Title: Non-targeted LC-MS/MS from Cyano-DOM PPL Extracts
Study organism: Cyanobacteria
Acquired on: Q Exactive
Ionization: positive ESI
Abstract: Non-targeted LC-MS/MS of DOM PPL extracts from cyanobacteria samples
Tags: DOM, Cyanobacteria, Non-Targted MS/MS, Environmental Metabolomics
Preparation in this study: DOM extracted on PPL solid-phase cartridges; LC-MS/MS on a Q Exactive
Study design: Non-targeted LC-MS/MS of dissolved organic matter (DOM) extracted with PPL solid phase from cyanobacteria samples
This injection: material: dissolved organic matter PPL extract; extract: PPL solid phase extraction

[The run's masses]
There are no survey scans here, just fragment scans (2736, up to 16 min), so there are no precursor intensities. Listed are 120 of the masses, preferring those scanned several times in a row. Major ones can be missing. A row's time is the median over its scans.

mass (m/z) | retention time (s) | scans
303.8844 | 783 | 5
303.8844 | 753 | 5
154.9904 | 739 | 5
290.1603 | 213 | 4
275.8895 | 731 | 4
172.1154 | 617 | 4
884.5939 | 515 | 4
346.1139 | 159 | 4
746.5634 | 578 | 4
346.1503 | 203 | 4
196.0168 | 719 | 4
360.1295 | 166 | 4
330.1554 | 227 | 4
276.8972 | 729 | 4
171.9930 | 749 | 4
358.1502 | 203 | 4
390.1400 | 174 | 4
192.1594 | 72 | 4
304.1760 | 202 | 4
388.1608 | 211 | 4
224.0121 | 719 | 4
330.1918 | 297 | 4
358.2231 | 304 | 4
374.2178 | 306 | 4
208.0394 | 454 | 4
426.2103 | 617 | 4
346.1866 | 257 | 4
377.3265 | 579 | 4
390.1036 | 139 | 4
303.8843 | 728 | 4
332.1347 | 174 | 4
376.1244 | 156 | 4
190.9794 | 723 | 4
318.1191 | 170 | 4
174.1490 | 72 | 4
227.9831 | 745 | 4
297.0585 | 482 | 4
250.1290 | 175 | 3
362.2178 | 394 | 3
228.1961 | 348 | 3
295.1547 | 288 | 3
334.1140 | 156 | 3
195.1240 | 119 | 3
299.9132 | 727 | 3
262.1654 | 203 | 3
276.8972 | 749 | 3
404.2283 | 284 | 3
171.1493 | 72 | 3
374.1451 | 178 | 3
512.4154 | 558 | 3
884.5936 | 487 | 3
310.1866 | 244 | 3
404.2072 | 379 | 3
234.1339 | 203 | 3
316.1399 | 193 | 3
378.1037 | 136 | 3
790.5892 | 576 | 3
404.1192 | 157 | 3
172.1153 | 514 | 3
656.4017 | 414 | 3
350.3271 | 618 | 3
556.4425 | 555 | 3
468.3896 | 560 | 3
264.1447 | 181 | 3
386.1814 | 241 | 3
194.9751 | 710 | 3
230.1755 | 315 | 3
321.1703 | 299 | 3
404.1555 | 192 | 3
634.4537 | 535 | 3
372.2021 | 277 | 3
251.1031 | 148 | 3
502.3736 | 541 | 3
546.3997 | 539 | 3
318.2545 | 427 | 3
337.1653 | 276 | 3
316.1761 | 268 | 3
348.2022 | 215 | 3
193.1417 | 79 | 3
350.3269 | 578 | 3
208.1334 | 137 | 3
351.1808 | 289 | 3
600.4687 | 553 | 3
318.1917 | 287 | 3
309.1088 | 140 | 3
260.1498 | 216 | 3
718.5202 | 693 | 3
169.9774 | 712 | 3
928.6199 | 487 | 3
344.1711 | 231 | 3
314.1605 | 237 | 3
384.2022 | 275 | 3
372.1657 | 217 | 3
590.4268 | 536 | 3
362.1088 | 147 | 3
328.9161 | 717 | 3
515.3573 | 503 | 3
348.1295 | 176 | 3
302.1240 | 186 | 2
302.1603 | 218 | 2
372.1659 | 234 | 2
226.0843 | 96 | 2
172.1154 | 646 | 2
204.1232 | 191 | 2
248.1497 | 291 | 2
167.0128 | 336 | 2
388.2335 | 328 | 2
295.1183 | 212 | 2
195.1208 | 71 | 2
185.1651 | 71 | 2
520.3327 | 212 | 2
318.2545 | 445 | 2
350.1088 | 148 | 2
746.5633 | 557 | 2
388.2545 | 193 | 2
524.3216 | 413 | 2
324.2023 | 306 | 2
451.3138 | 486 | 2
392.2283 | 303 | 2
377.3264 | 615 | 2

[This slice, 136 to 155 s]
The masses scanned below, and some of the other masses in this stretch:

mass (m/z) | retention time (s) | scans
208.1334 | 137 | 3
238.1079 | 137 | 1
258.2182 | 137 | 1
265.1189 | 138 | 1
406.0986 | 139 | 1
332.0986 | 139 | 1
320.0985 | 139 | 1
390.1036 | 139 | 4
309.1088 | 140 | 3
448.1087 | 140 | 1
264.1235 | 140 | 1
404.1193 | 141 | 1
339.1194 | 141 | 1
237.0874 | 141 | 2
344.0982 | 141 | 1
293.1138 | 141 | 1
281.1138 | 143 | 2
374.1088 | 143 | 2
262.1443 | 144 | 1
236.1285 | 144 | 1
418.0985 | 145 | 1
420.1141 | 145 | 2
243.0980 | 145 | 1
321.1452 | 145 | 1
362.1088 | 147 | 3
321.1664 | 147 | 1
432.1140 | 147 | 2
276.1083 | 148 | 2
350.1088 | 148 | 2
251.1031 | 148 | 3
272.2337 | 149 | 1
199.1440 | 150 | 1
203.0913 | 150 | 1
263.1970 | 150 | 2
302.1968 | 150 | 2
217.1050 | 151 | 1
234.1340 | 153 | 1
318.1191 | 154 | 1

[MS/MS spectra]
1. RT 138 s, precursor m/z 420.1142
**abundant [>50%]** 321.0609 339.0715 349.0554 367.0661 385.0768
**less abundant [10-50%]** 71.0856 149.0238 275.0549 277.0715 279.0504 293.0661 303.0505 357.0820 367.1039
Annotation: Likely formula C16H18O12 ([M+NH4]+, ion C16H22NO12+). Estimated probability 0.98.
Peak formulas, by exact mass:
- 385.0768 = C16H17O11+
- 367.0661 = C16H15O10+
- 357.0820 = C15H17O10+
- 349.0554 = C16H13O9+
- 339.0715 = C15H15O9+
- 321.0609 = C15H13O8+
- 303.0505 = C15H11O7+
- 293.0661 = C14H13O7+
- 279.0504 = C13H11O7+
- 277.0715 = C14H13O6+
- 275.0549 = C14H11O6+
- 149.0238 = C8H5O3+
- 71.0856 = C5H11+

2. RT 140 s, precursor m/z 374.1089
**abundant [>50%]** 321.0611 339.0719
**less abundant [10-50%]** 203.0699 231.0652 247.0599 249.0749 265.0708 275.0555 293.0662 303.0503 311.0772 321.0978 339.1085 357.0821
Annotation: Likely formula C15H16O10 ([M+NH4]+, ion C15H20NO10+). Estimated probability 0.98.
Peak formulas, by exact mass:
- 357.0821 = C15H17O10+
- 339.0719 = C15H15O9+
- 321.0611 = C15H13O8+
- 311.0772 = C14H15O8+
- 303.0503 = C15H11O7+
- 293.0662 = C14H13O7+
- 275.0555 = C14H11O6+
- 265.0708 = C13H13O6+
- 249.0749 = C13H13O5+
- 247.0599 = C13H11O5+
- 231.0652 = C13H11O4+
- 203.0699 = C12H11O3+

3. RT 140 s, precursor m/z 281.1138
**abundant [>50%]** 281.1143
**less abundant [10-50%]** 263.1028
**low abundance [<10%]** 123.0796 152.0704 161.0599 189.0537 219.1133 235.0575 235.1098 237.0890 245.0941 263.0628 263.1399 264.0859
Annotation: Ion formula C13H17N2O5+; adduct and structure open. Estimated probability 1.00.
Peak formulas, by exact mass:
- 281.1143 = precursor
- 264.0859 = C13H14NO5+
- 263.1028 = C13H15N2O4+
- 219.1133 = C12H15N2O2+
- 189.0537 = C11H9O3+
- 161.0599 = C10H9O2+
- 152.0704 = C8H10NO2+
- 123.0796 = C8H11O+

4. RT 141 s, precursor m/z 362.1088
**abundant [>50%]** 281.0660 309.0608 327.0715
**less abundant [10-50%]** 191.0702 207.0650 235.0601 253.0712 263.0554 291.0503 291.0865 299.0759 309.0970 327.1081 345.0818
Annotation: Likely formula C14H16O10 ([M+NH4]+, ion C14H20NO10+). Estimated probability 1.00.
Peak formulas, by exact mass:
- 345.0818 = C14H17O10+
- 327.0715 = C14H15O9+
- 309.0608 = C14H13O8+
- 299.0759 = C13H15O8+
- 291.0503 = C14H11O7+
- 281.0660 = C13H13O7+
- 263.0554 = C13H11O6+
- 253.0712 = C12H13O6+
- 235.0601 = C12H11O5+
- 207.0650 = C11H11O4+
- 191.0702 = C11H11O3+

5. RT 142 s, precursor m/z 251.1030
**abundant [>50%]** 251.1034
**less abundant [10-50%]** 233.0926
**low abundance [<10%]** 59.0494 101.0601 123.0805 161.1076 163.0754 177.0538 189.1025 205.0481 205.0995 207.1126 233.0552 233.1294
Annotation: Likely formula C12H14N2O4 ([M+H]+, ion C12H15N2O4+). Estimated probability 0.86.
Peak formulas, by exact mass:
- 251.1034 = precursor
- 233.0926 = C12H13N2O3+
- 207.1126 = C11H15N2O2+
- 189.1025 = C11H13N2O+
- 177.0538 = C10H9O3+
- 163.0754 = C10H11O2+
- 161.1076 = C10H13N2+
- 123.0805 = C8H11O+
- 101.0601 = C5H9O2+
- 59.0494 = C3H7O+

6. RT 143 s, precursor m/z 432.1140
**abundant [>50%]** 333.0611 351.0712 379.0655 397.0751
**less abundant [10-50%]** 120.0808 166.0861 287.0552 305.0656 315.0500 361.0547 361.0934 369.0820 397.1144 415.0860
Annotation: Ion formula C17H22NO12+; adduct and structure open. Estimated probability 0.91.
Peak formulas, by exact mass:
- 415.0860 = C17H19O12+
- 397.0751 = C17H17O11+
- 379.0655 = C17H15O10+
- 369.0820 = C16H17O10+
- 361.0547 = C17H13O9+
- 351.0712 = C16H15O9+
- 333.0611 = C16H13O8+
- 315.0500 = C16H11O7+
- 305.0656 = C15H13O7+
- 287.0552 = C15H11O6+
- 166.0861 = C9H12NO2+

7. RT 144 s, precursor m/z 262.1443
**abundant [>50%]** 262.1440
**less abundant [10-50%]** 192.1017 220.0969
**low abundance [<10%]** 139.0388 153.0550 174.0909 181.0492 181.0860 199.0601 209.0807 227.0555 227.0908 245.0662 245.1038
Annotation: Ion formula probably C15H20NO3+. The call may need more than this one scan. Estimated probability 0.53.
Peak formulas, by exact mass:
- 262.1440 = precursor
- 220.0969 = C12H14NO3+
- 192.1017 = C11H14NO2+
- 181.0860 = C10H13O3+
- 174.0909 = C11H12NO+
- 153.0550 = C8H9O3+
- 139.0388 = C7H7O3+

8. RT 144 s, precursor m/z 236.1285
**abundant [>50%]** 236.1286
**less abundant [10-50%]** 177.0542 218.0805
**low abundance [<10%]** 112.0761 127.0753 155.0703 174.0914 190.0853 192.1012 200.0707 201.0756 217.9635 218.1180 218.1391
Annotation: Ion formula probably C13H18NO3+. Estimated probability 0.57.
Possible structures for C13H17NO3 [M+H]+ (probability):
- CCN(C)C(C)C(=O)c1cccc(C(=O)O)c1 (in silico) 5%
- Propylone, CCCNC(C)C(=O)c1ccc2c(c1)OCO2 3%
- CCCNC(C)C(=O)c1ccc(C(=O)O)cc1 (in silico) 3%
- other 89%
Peak formulas, by exact mass:
- 236.1286 = precursor
- 218.1180 = C13H16NO2+
- 192.1012 = C11H14NO2+
- 190.0853 = C11H12NO2+
- 177.0542 = C10H9O3+
- 174.0914 = C11H12NO+
- 155.0703 = C8H11O3+
- 127.0753 = C7H11O2+
- 112.0761 = C6H10NO+

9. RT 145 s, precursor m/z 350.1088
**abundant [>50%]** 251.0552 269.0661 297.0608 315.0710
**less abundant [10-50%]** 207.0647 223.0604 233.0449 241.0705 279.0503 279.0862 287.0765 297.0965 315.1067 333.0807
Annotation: Likely formula C13H16O10 ([M+NH4]+, ion C13H20NO10+). Estimated probability 0.99.
Peak formulas, by exact mass:
- 333.0807 = C13H17O10+
- 315.0710 = C13H15O9+
- 297.0608 = C13H13O8+
- 287.0765 = C12H15O8+
- 279.0503 = C13H11O7+
- 269.0661 = C12H13O7+
- 251.0552 = C12H11O6+
- 241.0705 = C11H13O6+
- 233.0449 = C12H9O5+
- 223.0604 = C11H11O5+
- 207.0647 = C11H11O4+

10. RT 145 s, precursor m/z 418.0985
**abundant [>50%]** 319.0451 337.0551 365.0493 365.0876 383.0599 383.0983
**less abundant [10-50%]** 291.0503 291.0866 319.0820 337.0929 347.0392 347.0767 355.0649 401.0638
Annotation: Likely formula C16H16O12 ([M+NH4]+, ion C16H20NO12+). Estimated probability 0.97.
Peak formulas, by exact mass:
- 383.0599 = C16H15O11+
- 365.0493 = C16H13O10+
- 355.0649 = C15H15O10+
- 347.0392 = C16H11O9+
- 337.0551 = C15H13O9+
- 319.0451 = C15H11O8+
- 291.0866 = C15H15O6+
- 291.0503 = C14H11O7+

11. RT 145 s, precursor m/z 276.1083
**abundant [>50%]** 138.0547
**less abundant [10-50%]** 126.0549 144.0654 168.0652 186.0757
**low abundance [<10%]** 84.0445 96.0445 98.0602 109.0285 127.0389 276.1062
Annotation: Ion formula C11H18NO7+; adduct and structure open. Estimated probability 1.00. Likely class: Organooxygen compounds.
Peak formulas, by exact mass:
- 276.1062 = precursor
- 186.0757 = C8H12NO4+
- 168.0652 = C8H10NO3+
- 144.0654 = C6H10NO3+
- 138.0547 = C7H8NO2+
- 126.0549 = C6H8NO2+
- 98.0602 = C5H8NO+
- 96.0445 = C5H6NO+
- 84.0445 = C4H6NO+

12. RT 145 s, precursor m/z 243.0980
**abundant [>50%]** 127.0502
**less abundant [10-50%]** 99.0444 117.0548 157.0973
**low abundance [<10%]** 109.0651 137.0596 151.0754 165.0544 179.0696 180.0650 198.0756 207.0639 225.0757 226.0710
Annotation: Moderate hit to Thymidine, Cc1cn(C2CC(O)C(CO)O2)c(=O)nc1O; C10H14N2O5 as [M+H]+. The formula is firmer than the structure. Belongs to Nucleosides, nucleotides, and analogues > Pyrimidine nucleosides.
Peak formulas, by exact mass:
- 127.0502 = C5H7N2O2+
- 117.0548 = C5H9O3+
- 99.0444 = C5H7O2+

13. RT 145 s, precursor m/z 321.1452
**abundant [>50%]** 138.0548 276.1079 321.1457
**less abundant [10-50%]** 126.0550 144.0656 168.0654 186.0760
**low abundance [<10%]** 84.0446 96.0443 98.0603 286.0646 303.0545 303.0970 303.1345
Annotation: Ion formula C16H21N2O5+; adduct and structure open. Estimated probability 0.98.
Peak formulas, by exact mass:
- 321.1457 = precursor
- 186.0760 = C8H12NO4+
- 168.0654 = C8H10NO3+
- 144.0656 = C6H10NO3+
- 138.0548 = C7H8NO2+
- 126.0550 = C6H8NO2+
- 98.0603 = C5H8NO+

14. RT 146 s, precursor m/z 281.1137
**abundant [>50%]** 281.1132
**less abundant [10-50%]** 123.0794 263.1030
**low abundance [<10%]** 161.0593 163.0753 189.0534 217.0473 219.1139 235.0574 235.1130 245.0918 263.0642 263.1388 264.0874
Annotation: Ion formula C13H17N2O5+; adduct and structure open. Estimated probability 1.00.
Peak formulas, by exact mass:
- 281.1132 = precursor
- 264.0874 = C13H14NO5+
- 263.1030 = C13H15N2O4+
- 245.0918 = C13H13N2O3+
- 219.1139 = C12H15N2O2+
- 163.0753 = C10H11O2+
- 161.0593 = C10H9O2+

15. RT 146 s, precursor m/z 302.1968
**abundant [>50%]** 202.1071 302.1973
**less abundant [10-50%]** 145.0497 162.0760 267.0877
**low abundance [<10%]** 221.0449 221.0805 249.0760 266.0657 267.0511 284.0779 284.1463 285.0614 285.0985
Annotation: Likely formula C15H27NO5 ([M+H]+, ion C15H28NO5+). Estimated probability 0.76.
Peak formulas, by exact mass:
- 302.1973 = precursor
- 202.1071 = C9H16NO4+
- 162.0760 = C6H12NO4+
- 145.0497 = C6H9O4+

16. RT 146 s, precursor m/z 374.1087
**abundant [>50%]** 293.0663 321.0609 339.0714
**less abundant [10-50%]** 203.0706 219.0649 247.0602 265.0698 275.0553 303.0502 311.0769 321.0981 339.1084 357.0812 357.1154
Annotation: Likely formula C15H16O10 ([M+NH4]+, ion C15H20NO10+). Estimated probability 0.98.
Peak formulas, by exact mass:
- 357.0812 = C15H17O10+
- 339.0714 = C15H15O9+
- 321.0609 = C15H13O8+
- 311.0769 = C14H15O8+
- 303.0502 = C15H11O7+
- 293.0663 = C14H13O7+
- 275.0553 = C14H11O6+
- 265.0698 = C13H13O6+
- 247.0602 = C13H11O5+
- 219.0649 = C12H11O4+
- 203.0706 = C12H11O3+

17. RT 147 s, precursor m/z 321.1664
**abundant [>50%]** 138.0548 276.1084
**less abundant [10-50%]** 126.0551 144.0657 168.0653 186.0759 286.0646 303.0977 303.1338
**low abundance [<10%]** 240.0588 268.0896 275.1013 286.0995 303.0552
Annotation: Ion formula C13H25N2O7+; adduct and structure open. Estimated probability 1.00. Likely class: Organooxygen compounds.
Peak formulas, by exact mass:
- 276.1084 = C11H18NO7+
- 186.0759 = C8H12NO4+
- 168.0653 = C8H10NO3+
- 144.0657 = C6H10NO3+
- 138.0548 = C7H8NO2+
- 126.0551 = C6H8NO2+

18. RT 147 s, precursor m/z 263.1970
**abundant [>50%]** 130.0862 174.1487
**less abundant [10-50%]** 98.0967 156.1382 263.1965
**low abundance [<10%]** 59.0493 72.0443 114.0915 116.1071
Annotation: Likely formula C12H26N2O4 ([M+H]+, ion C12H27N2O4+). Estimated probability 0.98.
Peak formulas, by exact mass:
- 263.1965 = precursor
- 174.1487 = C9H20NO2+
- 156.1382 = C9H18NO+
- 130.0862 = C6H12NO2+
- 98.0967 = C6H12N+
- 72.0443 = C3H6NO+

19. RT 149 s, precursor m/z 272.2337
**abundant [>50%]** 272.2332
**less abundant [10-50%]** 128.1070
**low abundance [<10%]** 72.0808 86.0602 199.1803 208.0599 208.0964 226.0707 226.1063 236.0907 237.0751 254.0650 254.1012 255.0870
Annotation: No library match. No confident formula. Small ions: 86.0602 C4H8NO+, 72.0808 C4H10N+.

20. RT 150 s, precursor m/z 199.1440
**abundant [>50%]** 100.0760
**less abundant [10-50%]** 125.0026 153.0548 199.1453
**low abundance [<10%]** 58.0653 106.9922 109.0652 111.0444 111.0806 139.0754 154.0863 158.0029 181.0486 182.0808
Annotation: Ion formula C10H19N2O2+; adduct and structure open. Estimated probability 0.98.
Peak formulas, by exact mass:
- 199.1453 = precursor
- 154.0863 = C8H12NO2+
- 139.0754 = C8H11O2+
- 111.0806 = C7H11O+
- 111.0444 = C6H7O2+
- 109.0652 = C7H9O+
- 100.0760 = C5H10NO+
- 58.0653 = C3H8N+

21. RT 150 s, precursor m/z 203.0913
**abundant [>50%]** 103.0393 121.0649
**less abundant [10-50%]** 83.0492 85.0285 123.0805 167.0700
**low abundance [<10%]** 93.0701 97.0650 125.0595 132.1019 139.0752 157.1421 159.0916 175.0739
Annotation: Ion formula C9H15O5+; adduct and structure open. A better scan would help confirm this. Estimated probability 0.96.
Peak formulas, by exact mass:
- 167.0700 = C9H11O3+
- 139.0752 = C8H11O2+
- 125.0595 = C7H9O2+
- 123.0805 = C8H11O+
- 121.0649 = C8H9O+
- 103.0393 = C4H7O3+
- 97.0650 = C6H9O+
- 93.0701 = C7H9+
- 85.0285 = C4H5O2+
- 83.0492 = C5H7O+

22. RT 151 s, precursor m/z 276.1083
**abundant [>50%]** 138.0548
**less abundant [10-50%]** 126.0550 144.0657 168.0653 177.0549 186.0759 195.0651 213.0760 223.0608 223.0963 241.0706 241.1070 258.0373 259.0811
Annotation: Ion formula C11H18NO7+; adduct and structure open. Estimated probability 0.93.
Peak formulas, by exact mass:
- 259.0811 = C11H15O7+
- 241.0706 = C11H13O6+
- 223.0608 = C11H11O5+
- 213.0760 = C10H13O5+
- 195.0651 = C10H11O4+
- 186.0759 = C8H12NO4+
- 177.0549 = C10H9O3+
- 168.0653 = C8H10NO3+
- 144.0657 = C6H10NO3+
- 138.0548 = C7H8NO2+
- 126.0550 = C6H8NO2+

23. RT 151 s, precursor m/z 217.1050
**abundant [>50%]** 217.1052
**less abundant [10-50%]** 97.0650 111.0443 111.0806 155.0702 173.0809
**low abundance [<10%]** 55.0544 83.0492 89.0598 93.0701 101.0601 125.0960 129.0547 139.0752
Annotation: Ion formula probably C9H14N4NaO+. The call may need more than this one scan.

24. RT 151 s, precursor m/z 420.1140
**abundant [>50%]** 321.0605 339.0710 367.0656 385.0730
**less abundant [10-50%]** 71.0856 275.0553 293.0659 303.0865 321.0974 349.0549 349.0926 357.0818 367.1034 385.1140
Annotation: Likely formula C16H18O12 ([M+NH4]+, ion C16H22NO12+). Estimated probability 0.98.
Peak formulas, by exact mass:
- 367.0656 = C16H15O10+
- 357.0818 = C15H17O10+
- 349.0549 = C16H13O9+
- 339.0710 = C15H15O9+
- 321.0605 = C15H13O8+
- 293.0659 = C14H13O7+
- 275.0553 = C14H11O6+
- 71.0856 = C5H11+

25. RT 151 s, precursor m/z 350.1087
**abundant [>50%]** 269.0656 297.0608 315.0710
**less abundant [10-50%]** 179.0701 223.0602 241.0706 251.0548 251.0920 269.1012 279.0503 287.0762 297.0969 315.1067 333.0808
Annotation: Likely formula C13H16O10 ([M+NH4]+, ion C13H20NO10+). Estimated probability 0.99.
Peak formulas, by exact mass:
- 333.0808 = C13H17O10+
- 315.0710 = C13H15O9+
- 297.0608 = C13H13O8+
- 287.0762 = C12H15O8+
- 279.0503 = C13H11O7+
- 269.0656 = C12H13O7+
- 251.0548 = C12H11O6+
- 241.0706 = C11H13O6+
- 223.0602 = C11H11O5+
- 179.0701 = C10H11O3+

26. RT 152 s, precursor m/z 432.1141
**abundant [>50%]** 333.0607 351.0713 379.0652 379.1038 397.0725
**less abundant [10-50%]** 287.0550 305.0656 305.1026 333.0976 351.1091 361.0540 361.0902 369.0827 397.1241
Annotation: Likely formula C17H18O12 ([M+NH4]+, ion C17H22NO12+). Estimated probability 0.88.
Peak formulas, by exact mass:
- 379.0652 = C17H15O10+
- 369.0827 = C16H17O10+
- 361.0540 = C17H13O9+
- 351.0713 = C16H15O9+
- 333.0607 = C16H13O8+
- 305.1026 = C16H17O6+
- 305.0656 = C15H13O7+
- 287.0550 = C15H11O6+

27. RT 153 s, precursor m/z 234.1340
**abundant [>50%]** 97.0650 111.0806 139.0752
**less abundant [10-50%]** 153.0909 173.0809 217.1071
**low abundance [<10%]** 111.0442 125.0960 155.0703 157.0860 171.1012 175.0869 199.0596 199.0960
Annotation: Likely formula C10H16O5 ([M+NH4]+, ion C10H20NO5+). Estimated probability 0.97.
Peak formulas, by exact mass:
- 217.1071 = C10H17O5+
- 199.0960 = C10H15O4+
- 173.0809 = C8H13O4+
- 171.1012 = C9H15O3+
- 157.0860 = C8H13O3+
- 155.0703 = C8H11O3+
- 153.0909 = C9H13O2+
- 139.0752 = C8H11O2+
- 125.0960 = C8H13O+
- 111.0806 = C7H11O+
- 111.0442 = C6H7O2+
- 97.0650 = C6H9O+

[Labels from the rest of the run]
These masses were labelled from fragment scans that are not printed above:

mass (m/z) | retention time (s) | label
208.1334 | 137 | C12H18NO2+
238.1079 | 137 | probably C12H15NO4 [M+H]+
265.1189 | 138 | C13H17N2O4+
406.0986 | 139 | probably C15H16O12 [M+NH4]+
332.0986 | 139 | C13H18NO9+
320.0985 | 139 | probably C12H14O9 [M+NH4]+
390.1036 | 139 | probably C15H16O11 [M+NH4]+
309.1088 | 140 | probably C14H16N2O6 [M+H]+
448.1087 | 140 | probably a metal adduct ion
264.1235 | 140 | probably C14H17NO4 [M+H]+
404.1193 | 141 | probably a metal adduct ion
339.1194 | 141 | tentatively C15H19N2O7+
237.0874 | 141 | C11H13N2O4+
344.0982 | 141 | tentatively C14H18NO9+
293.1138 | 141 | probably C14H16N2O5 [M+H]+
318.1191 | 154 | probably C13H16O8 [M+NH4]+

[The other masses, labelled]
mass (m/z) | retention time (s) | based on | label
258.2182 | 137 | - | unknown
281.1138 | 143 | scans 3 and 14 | C13H17N2O5+
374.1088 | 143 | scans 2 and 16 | probably C15H16O10 [M+NH4]+
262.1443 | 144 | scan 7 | tentatively C15H20NO3+
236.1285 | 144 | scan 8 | tentatively C13H18NO3+
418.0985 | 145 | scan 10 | probably C16H16O12 [M+NH4]+
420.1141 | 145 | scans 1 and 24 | probably C16H18O12 [M+NH4]+
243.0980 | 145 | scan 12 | tentatively Thymidine or an isomer, C10H14N2O5 [M+H]+
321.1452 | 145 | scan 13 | C16H21N2O5+
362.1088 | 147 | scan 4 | probably C14H16O10 [M+NH4]+
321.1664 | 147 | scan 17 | C13H25N2O7+
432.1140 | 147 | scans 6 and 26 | probably C17H18O12 [M+NH4]+
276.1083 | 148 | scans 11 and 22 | C11H18NO7+
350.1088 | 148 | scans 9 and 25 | probably C13H16O10 [M+NH4]+
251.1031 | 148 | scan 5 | probably C12H14N2O4 [M+H]+
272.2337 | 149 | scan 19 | unknown
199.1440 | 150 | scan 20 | C10H19N2O2+
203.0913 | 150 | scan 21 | probably C9H15O5+
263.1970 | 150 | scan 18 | probably C12H26N2O4 [M+H]+
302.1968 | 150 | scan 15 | probably C15H27NO5 [M+H]+
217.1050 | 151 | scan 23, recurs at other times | tentatively C9H14N4NaO+ (perhaps background, or a peak's tail)
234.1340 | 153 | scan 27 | probably C10H16O5 [M+NH4]+